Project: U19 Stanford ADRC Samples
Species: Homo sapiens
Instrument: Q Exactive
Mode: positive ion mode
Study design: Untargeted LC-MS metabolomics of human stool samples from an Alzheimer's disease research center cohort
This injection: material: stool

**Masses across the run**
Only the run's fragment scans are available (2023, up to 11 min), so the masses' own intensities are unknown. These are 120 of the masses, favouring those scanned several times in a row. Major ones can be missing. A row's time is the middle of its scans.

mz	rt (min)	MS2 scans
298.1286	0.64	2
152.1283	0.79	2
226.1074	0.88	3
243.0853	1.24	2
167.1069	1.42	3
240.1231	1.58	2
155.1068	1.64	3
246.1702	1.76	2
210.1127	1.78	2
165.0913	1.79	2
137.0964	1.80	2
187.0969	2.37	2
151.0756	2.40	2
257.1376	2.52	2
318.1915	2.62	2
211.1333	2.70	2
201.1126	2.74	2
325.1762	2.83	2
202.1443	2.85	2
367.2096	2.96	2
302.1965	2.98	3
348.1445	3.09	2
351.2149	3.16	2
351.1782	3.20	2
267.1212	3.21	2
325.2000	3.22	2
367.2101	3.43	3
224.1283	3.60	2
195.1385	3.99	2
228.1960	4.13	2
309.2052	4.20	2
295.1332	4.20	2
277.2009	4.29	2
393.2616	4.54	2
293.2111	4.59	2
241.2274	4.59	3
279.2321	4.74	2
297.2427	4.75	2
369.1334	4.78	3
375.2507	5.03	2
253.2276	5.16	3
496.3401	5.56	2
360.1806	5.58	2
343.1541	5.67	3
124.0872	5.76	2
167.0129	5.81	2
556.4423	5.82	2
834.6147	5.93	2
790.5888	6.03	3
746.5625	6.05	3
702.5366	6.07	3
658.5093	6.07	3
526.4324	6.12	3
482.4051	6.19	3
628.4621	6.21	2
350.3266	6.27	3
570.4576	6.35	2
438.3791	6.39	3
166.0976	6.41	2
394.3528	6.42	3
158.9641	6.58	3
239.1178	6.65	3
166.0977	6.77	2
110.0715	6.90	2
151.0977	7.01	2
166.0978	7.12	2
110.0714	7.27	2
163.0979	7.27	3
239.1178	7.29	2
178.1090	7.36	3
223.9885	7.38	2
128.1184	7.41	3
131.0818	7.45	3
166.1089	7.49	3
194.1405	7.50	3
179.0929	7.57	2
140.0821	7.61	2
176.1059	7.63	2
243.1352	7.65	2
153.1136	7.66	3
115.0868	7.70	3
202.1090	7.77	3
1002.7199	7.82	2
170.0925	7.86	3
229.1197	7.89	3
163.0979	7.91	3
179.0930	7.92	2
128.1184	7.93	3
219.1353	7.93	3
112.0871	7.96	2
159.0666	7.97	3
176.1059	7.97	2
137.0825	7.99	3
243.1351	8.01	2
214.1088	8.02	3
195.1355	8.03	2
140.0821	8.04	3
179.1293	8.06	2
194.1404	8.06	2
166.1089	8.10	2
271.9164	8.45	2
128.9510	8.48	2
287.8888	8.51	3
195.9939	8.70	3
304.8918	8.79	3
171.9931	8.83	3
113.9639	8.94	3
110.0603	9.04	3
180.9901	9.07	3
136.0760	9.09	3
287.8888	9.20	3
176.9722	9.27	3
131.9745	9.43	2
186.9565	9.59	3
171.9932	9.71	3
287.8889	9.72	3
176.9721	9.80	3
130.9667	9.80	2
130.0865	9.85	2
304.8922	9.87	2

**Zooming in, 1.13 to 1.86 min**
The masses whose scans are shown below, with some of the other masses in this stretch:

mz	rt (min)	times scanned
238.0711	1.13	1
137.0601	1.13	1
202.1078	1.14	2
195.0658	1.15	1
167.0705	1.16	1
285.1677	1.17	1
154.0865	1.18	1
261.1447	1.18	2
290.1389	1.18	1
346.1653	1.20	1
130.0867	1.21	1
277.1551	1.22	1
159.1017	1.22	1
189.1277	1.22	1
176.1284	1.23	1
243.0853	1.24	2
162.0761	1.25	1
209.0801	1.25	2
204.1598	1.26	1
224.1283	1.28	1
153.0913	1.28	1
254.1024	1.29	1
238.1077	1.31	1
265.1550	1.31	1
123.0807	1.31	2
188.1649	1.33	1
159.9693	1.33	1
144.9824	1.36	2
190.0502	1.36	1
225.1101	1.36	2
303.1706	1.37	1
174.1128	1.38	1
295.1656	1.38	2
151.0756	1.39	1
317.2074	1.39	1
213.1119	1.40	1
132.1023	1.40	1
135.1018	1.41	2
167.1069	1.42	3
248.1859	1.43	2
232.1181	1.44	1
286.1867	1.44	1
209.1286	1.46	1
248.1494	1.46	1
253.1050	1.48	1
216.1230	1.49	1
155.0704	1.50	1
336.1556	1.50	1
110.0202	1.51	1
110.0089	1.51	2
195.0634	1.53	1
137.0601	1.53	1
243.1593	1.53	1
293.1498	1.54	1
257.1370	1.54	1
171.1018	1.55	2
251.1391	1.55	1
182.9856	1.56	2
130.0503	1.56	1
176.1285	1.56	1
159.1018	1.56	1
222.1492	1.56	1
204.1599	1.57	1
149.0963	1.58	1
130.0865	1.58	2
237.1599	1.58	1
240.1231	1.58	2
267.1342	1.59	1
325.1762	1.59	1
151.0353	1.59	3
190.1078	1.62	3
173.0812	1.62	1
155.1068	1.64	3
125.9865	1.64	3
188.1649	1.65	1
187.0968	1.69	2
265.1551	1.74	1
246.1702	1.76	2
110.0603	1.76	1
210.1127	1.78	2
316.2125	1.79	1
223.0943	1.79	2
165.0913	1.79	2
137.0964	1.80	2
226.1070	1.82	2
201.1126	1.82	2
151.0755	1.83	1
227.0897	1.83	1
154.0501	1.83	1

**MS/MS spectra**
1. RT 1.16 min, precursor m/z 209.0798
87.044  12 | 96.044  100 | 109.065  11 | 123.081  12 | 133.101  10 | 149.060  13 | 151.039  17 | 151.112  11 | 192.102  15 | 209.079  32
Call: Neutral losses: C2H4O2 to 149.060, C3H2O3 to 123.081. Fragments with one fitting formula: 133.101 C10H13+, 123.081 C8H11O+, 109.065 C7H9O+, 87.044 C4H7O2+. No formula scored well. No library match.

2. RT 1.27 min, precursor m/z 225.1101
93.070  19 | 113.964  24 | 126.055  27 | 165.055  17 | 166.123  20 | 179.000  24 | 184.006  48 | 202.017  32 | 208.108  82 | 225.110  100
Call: Best ion formula, uncertain: C10H18NaO4+. This scan alone may not settle the call.

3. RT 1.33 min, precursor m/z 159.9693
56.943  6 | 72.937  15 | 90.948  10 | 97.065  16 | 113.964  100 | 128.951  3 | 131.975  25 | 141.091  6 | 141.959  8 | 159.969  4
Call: Reads as inorganic or metal-containing ion. (p = 0.80)

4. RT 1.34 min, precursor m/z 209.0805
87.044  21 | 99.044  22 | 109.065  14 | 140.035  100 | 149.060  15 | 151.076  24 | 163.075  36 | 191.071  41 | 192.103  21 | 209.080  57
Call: Ion formula C11H13O4+; adduct and structure open. This scan alone may not settle the call. (p = 0.95).
Assigned peaks: 87.044 C4H7O2+; 99.044 C5H7O2+; 109.065 C7H9O+; 149.060 C9H9O2+; 151.076 C9H11O2+; 163.075 C10H11O2+; 191.071 C11H11O3+; 209.080 C11H13O4+ (precursor)
Structure candidates for C11H12O4 [M+H]+, most likely first: 5-(3,4-Dihydroxybenzyl)-4,5-dihydrofuran-2(3H)-one, O=C1CCC(Cc2ccc(O)c(O)c2)O1: 0.20; none of these: 0.80

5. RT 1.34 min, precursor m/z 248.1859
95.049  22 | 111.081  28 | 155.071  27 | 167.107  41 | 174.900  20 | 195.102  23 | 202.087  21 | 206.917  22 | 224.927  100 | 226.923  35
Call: Ion C12H26NO4+, likely [M+NH4]+ of C12H22O4; structure open. Some main peaks are unassigned, so the spectrum may be mixed.

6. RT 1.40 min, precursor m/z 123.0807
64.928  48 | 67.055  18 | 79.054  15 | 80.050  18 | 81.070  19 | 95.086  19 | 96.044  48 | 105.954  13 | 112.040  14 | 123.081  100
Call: Ion formula C8H11O+; adduct and structure open.

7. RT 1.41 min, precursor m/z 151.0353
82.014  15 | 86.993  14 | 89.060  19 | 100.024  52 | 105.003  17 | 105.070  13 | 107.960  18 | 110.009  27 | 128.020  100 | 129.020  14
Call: Probably not a sample metabolite as such: magnesium adduct ion, MgC5H7N2O2+. (p = 0.79)

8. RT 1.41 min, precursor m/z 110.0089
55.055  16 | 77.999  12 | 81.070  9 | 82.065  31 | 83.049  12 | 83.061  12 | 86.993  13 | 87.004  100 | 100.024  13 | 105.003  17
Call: Probably not a sample metabolite as such: magnesium adduct ion, MgC3H4NO2+. (p = 0.79)

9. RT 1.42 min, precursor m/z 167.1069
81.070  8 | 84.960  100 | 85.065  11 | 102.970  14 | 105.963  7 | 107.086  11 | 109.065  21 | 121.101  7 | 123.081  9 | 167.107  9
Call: Ion C10H15O2+, likely [M+H]+ of C10H14O2; structure open. Some main peaks are unassigned, so the spectrum may be mixed.

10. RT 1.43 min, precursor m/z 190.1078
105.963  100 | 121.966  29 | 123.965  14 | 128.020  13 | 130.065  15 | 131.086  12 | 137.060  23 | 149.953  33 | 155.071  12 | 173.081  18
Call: Best ion formula, uncertain: C8H16NO4+. Some main peaks are unassigned, so the spectrum may be mixed.

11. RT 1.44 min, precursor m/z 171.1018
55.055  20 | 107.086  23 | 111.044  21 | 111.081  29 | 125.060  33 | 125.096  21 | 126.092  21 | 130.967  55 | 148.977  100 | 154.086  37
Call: Ion C9H15O3+, likely [M+H]+ of C9H14O3; structure open. (p = 0.86).
Assigned peaks: 55.055 C4H7+; 107.086 C8H11+; 111.044 C6H7O2+; 111.081 C7H11O+; 125.060 C7H9O2+; 125.096 C8H13O+

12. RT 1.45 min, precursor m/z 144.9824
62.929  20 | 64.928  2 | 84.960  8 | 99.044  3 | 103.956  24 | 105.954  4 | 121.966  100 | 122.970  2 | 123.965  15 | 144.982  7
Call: Reads as inorganic or metal-containing ion. (p = 0.80)

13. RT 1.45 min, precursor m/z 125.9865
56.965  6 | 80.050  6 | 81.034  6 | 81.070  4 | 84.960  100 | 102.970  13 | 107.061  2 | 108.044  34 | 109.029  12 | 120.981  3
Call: Probably not a sample metabolite as such: calcium adduct ion, CaC3H4NO2+. (p = 0.65)

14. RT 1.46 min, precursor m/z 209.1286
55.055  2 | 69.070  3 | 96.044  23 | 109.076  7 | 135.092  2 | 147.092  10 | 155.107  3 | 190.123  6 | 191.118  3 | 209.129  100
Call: Ion formula C11H17N2O2+; adduct and structure open. (p = 0.94).
Assigned peaks: 55.055 C4H7+; 69.070 C5H9+; 96.044 C5H6NO+; 109.076 C6H9N2+; 135.092 C8H11N2+; 147.092 C9H11N2+; 155.107 C9H15O2+; 191.118 C11H15N2O+; 209.129 C11H17N2O2+ (precursor)

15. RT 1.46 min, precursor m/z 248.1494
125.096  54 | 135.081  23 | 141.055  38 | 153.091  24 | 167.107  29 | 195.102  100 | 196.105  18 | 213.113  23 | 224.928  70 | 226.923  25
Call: Ion C11H22NO5+, likely [M+NH4]+ of C11H18O5; structure open. (p = 0.99).
Assigned peaks: 125.096 C8H13O+; 135.081 C9H11O+; 153.091 C9H13O2+; 167.107 C10H15O2+; 195.102 C11H15O3+; 213.113 C11H17O4+

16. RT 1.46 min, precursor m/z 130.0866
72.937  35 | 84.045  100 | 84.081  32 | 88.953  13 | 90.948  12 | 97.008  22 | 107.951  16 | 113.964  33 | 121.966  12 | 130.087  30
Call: Ion C6H12NO2+, likely [M+H]+ of C6H11NO2; structure open.

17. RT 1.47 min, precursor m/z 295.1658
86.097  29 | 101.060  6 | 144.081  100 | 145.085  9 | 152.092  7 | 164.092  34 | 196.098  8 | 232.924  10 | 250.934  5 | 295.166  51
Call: [M+H]+ of C15H22N2O4; a weak lead is OCC(O)C(O)C(O)CNCCc1c[nH]c2ccccc12 or something close to it. (p = 0.58). Class: Indoles and derivatives.
Assigned peaks: 86.097 C5H12N+; 101.060 C5H9O2+; 144.081 C10H10N+; 152.092 C5H14NO4+; 164.092 C6H14NO4+; 196.098 C10H14NO3+; 295.166 C15H23N2O4+ (precursor)
Structure candidates for C15H22N2O4 [M+H]+, most likely first: OCC(O)C(O)C(O)CNCCc1c[nH]c2ccccc12: 0.15; none of these: 0.85

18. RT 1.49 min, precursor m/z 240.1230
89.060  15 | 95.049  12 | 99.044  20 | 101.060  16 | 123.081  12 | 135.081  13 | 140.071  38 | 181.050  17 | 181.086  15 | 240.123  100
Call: Ion formula C12H18NO4+; adduct and structure open. (p = 0.93).
Assigned peaks: 89.060 C4H9O2+; 95.049 C6H7O+; 99.044 C5H7O2+; 101.060 C5H9O2+; 123.081 C8H11O+; 135.081 C9H11O+; 181.050 C9H9O4+; 181.086 C10H13O3+; 240.123 C12H18NO4+ (precursor)

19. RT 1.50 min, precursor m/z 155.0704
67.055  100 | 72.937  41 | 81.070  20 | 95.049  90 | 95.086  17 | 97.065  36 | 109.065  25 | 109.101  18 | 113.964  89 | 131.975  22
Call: Ion formula C8H11O3+; adduct and structure open. (p = 1.00).
Assigned peaks: 67.055 C5H7+; 81.070 C6H9+; 95.049 C6H7O+; 97.065 C6H9O+; 109.065 C7H9O+

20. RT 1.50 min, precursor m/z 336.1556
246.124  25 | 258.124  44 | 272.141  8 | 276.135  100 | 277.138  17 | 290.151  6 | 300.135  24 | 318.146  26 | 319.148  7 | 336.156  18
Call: Ion C16H22N3O5+, likely [M+H]+ of C16H21N3O5; structure open. (p = 0.93).
Assigned peaks: 246.124 C13H16N3O2+; 258.124 C14H16N3O2+; 272.141 C15H18N3O2+; 276.135 C14H18N3O3+; 290.151 C15H20N3O3+; 300.135 C16H18N3O3+; 318.146 C16H20N3O4+; 336.156 C16H22N3O5+ (precursor)

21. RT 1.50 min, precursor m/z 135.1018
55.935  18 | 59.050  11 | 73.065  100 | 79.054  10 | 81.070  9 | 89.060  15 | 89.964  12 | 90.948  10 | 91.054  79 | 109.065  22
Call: Ion C6H15O3+, likely [M+H]+ of C6H14O3; structure open.

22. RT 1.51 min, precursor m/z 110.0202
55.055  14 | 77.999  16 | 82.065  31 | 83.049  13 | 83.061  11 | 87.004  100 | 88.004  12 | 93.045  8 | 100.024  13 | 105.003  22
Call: Reads as inorganic or metal-containing ion. (p = 0.91)

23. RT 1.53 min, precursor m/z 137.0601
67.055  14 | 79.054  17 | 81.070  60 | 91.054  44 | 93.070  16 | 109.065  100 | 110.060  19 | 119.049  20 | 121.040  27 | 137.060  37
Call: Ion formula C8H9O2+; adduct and structure open. (p = 0.90).
Assigned peaks: 67.055 C5H7+; 79.054 C6H7+; 81.070 C6H9+; 91.054 C7H7+; 93.070 C7H9+; 109.065 C7H9O+; 119.049 C8H7O+; 137.060 C8H9O2+ (precursor)

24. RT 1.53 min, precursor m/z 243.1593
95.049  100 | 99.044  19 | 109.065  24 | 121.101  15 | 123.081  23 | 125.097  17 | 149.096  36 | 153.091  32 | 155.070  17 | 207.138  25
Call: Ion C13H23O4+, likely [M+H]+ of C13H22O4; structure open. (p = 0.89).
Assigned peaks: 95.049 C6H7O+; 99.044 C5H7O2+; 109.065 C7H9O+; 121.101 C9H13+; 123.081 C8H11O+; 125.097 C8H13O+; 149.096 C10H13O+; 153.091 C9H13O2+; 155.070 C8H11O3+; 207.138 C13H19O2+

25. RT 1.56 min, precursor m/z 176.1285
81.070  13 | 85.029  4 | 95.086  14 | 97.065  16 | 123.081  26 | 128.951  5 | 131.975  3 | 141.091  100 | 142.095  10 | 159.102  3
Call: Ion C8H18NO3+, likely [M+NH4]+ of C8H14O3; structure open. (p = 0.94).
Assigned peaks: 81.070 C6H9+; 85.029 C4H5O2+; 95.086 C7H11+; 97.065 C6H9O+; 123.081 C8H11O+; 141.091 C8H13O2+
Structure candidates for C8H14O3 [M+NH4]+, most likely first: 5-ethyl-5-[(1R)-1-hydroxyethyl]oxolan-2-one, CCC1(C(C)O)CCC(=O)O1: 0.05; 4-ethyl-5-oxohexanoic acid, CCC(CCC(=O)O)C(C)=O: 0.05; 6-(1-hydroxyethyl)-5-methyloxan-2-one, CC(O)C1OC(=O)CCC1C: 0.04; none of these: 0.86

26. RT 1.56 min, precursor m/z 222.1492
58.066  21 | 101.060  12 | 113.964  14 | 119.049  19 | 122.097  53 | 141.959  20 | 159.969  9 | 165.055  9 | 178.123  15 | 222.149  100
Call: Ion formula C13H20NO2+; adduct and structure open. (p = 0.93).
Assigned peaks: 58.066 C3H8N+; 101.060 C5H9O2+; 119.049 C8H7O+; 122.097 C8H12N+; 178.123 C11H16NO+; 222.149 C13H20NO2+ (precursor)

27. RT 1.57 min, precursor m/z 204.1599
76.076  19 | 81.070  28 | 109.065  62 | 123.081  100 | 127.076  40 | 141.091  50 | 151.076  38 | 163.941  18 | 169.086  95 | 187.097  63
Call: Best ion formula, uncertain: C10H22NO3+. (p = 0.61).
Assigned peaks: 76.076 C3H10NO+; 81.070 C6H9+; 109.065 C7H9O+; 123.081 C8H11O+; 127.076 C7H11O2+; 141.091 C8H13O2+

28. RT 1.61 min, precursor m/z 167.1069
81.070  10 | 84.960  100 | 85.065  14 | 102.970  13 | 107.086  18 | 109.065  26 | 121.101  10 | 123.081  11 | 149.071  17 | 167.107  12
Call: Ion C10H15O2+, likely [M+H]+ of C10H14O2; structure open. Some main peaks are unassigned, so the spectrum may be mixed.

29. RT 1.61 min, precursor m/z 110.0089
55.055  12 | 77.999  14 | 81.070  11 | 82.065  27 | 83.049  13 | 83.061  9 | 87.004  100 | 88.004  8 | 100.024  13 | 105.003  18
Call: Probably not a sample metabolite as such: magnesium adduct ion, MgC3H4NO2+. (p = 0.79)

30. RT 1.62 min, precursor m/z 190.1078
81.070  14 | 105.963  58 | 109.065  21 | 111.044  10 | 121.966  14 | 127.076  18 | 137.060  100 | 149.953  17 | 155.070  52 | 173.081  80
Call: Ion C8H16NO4+, likely [M+NH4]+ of C8H12O4; structure open. (p = 0.93).
Assigned peaks: 81.070 C6H9+; 109.065 C7H9O+; 111.044 C6H7O2+; 127.076 C7H11O2+; 137.060 C8H9O2+; 155.070 C8H11O3+; 173.081 C8H13O4+

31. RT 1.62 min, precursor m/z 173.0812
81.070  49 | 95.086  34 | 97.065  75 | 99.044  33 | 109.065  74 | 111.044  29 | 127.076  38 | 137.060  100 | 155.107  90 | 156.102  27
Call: Ion C8H13O4+, likely [M+H]+ of C8H12O4; structure open. (p = 0.74).
Assigned peaks: 81.070 C6H9+; 95.086 C7H11+; 97.065 C6H9O+; 99.044 C5H7O2+; 109.065 C7H9O+; 111.044 C6H7O2+; 127.076 C7H11O2+; 137.060 C8H9O2+

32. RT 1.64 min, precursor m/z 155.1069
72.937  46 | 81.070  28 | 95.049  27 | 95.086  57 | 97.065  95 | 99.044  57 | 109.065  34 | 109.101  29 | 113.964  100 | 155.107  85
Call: Ion C9H15O2+, likely [M+H]+ of C9H14O2; structure open. (p = 0.96).
Assigned peaks: 81.070 C6H9+; 95.049 C6H7O+; 95.086 C7H11+; 97.065 C6H9O+; 99.044 C5H7O2+; 109.065 C7H9O+; 109.101 C8H13+; 155.107 C9H15O2+ (precursor)

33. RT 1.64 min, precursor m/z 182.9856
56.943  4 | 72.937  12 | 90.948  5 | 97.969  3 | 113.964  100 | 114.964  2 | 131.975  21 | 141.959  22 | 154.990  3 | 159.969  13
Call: Reads as inorganic or metal-containing ion. (p = 0.80)

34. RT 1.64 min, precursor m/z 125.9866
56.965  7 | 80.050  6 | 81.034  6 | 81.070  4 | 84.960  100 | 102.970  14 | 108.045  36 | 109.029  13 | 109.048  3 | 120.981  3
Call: Probably not a sample metabolite as such: calcium adduct ion, CaC3H4NO2+. (p = 0.65)

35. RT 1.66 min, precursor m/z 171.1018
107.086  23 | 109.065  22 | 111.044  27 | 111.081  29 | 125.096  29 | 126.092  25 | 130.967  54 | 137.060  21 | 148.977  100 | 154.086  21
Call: Neutral losses: CH2O2 to 125.096, C2H4O2 to 111.081, CH2O2 + H2O to 107.086. Fragments with one fitting formula: 126.092 C7H12NO+, 125.096 C8H13O+, 111.081 C7H11O+, 111.044 C6H7O2+, 109.065 C7H9O+, 107.086 C8H11+. No formula scored well. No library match.

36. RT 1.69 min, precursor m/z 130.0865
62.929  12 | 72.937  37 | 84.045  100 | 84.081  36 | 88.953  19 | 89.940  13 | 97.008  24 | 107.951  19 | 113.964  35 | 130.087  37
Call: Ion C6H12NO2+, likely [M+H]+ of C6H11NO2; structure open.

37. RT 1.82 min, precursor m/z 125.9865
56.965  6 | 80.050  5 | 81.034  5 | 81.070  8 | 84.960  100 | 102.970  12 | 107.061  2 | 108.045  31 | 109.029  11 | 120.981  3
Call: Probably not a sample metabolite as such: calcium adduct ion, CaC3H4NO2+. (p = 0.65)

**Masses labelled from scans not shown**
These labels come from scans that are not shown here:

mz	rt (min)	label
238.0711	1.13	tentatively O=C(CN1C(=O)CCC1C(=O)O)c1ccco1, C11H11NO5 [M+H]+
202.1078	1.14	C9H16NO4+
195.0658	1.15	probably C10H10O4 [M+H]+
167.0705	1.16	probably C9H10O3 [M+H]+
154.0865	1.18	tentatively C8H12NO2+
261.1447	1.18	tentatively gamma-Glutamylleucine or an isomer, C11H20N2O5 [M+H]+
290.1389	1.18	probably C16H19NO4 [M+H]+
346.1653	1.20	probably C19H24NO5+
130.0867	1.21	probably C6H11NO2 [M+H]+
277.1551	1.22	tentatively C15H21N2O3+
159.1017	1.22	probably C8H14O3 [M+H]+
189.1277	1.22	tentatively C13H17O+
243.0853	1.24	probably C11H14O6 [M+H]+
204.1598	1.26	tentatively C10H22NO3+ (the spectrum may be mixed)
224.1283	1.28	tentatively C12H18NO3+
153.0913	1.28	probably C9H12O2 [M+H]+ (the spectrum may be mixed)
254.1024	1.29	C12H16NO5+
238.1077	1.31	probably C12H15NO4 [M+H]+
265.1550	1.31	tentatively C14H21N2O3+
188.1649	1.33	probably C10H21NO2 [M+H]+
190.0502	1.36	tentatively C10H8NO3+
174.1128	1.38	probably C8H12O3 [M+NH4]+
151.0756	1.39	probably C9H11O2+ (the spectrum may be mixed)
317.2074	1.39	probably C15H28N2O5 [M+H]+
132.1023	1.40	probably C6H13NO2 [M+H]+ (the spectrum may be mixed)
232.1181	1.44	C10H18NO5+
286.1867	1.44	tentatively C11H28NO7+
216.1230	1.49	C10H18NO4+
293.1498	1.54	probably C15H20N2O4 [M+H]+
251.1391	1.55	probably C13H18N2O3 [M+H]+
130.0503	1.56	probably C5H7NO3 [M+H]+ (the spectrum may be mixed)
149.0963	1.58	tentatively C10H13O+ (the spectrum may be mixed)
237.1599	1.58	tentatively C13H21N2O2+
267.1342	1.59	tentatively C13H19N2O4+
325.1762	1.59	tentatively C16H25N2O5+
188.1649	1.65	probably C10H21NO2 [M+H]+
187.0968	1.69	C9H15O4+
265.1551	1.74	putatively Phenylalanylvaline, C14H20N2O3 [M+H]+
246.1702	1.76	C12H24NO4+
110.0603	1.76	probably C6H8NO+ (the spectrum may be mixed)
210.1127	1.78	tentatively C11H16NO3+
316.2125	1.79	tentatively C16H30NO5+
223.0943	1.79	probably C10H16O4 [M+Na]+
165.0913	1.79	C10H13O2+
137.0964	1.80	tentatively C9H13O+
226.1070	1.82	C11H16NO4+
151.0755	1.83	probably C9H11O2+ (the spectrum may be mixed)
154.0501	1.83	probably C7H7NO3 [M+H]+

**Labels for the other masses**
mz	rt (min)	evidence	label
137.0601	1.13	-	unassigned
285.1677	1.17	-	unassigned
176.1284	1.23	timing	probably [M+NH4]+ of the molecule that gives 159.1017 (C8H14O3)
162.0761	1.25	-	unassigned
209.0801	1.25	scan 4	probably C11H13O4+
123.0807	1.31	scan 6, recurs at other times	probably C8H11O+ (perhaps background, or a peak's tail)
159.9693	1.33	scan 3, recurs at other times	probably an inorganic or metal-containing ion (perhaps background, or a peak's tail)
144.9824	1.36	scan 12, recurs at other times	probably an inorganic or metal-containing ion (perhaps background, or a peak's tail)
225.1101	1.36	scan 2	tentatively C10H18NaO4+
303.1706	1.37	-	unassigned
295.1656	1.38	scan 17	tentatively OCC(O)C(O)C(O)CNCCc1c[nH]c2ccccc12 or an isomer, C15H22N2O4 [M+H]+
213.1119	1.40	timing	probably [M+H-H2O]+ of the molecule that gives 248.1494 (C11H18O5)
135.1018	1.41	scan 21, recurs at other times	probably C6H14O3 [M+H]+ (perhaps background, or a peak's tail)
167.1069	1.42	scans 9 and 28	probably C10H14O2 [M+H]+ (the spectrum may be mixed)
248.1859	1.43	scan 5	probably C12H22O4 [M+NH4]+ (the spectrum may be mixed)
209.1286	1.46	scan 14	C11H17N2O2+
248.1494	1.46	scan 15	probably C11H18O5 [M+NH4]+
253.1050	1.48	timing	probably [M+Na]+ of the molecule that gives 248.1494 (C11H18O5)
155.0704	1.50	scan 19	C8H11O3+
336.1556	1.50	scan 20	probably C16H21N3O5 [M+H]+
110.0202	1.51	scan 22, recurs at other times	probably an inorganic or metal-containing ion (perhaps background, or a peak's tail)
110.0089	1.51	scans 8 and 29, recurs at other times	probably a magnesium adduct ion (perhaps background, or a peak's tail)
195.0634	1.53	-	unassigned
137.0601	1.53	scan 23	C8H9O2+
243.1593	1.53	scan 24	probably C13H22O4 [M+H]+
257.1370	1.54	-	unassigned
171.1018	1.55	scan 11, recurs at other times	probably C9H14O3 [M+H]+ (perhaps background, or a peak's tail)
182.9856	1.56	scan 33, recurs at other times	probably an inorganic or metal-containing ion (perhaps background, or a peak's tail)
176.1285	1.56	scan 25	probably C8H14O3 [M+NH4]+
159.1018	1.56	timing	probably [M+H]+ of the molecule that gives 176.1285 (C8H14O3)
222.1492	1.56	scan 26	C13H20NO2+
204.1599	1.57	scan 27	tentatively C10H22NO3+
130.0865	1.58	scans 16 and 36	probably C6H11NO2 [M+H]+
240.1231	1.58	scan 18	C12H18NO4+
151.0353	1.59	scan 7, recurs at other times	probably a magnesium adduct ion (perhaps background, or a peak's tail)
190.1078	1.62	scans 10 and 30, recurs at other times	probably C8H12O4 [M+NH4]+ (perhaps background, or a peak's tail)
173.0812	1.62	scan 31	probably C8H12O4 [M+H]+
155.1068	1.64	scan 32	probably C9H14O2 [M+H]+
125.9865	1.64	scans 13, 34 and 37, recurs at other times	probably a calcium adduct ion (perhaps background, or a peak's tail)
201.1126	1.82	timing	probably [M+H]+ of the molecule that gives 223.0943 (C10H16O4)
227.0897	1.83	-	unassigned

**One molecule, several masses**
- At 1.22 min, 2 masses probably come from one molecule, C8H14O3: 159.1017 [M+H]+ and 176.1284 [M+NH4]+.
- At 1.46 min, 3 masses probably come from one molecule, C11H18O5: 248.1494 [M+NH4]+, 253.1050 [M+Na]+ and 213.1119 [M+H-H2O]+.
- At 1.56 min, 2 masses probably come from one molecule, C8H14O3: 176.1285 [M+NH4]+ and 159.1018 [M+H]+.
- At 1.79 min, 2 masses probably come from one molecule, C10H16O4: 223.0943 [M+Na]+ and 201.1126 [M+H]+.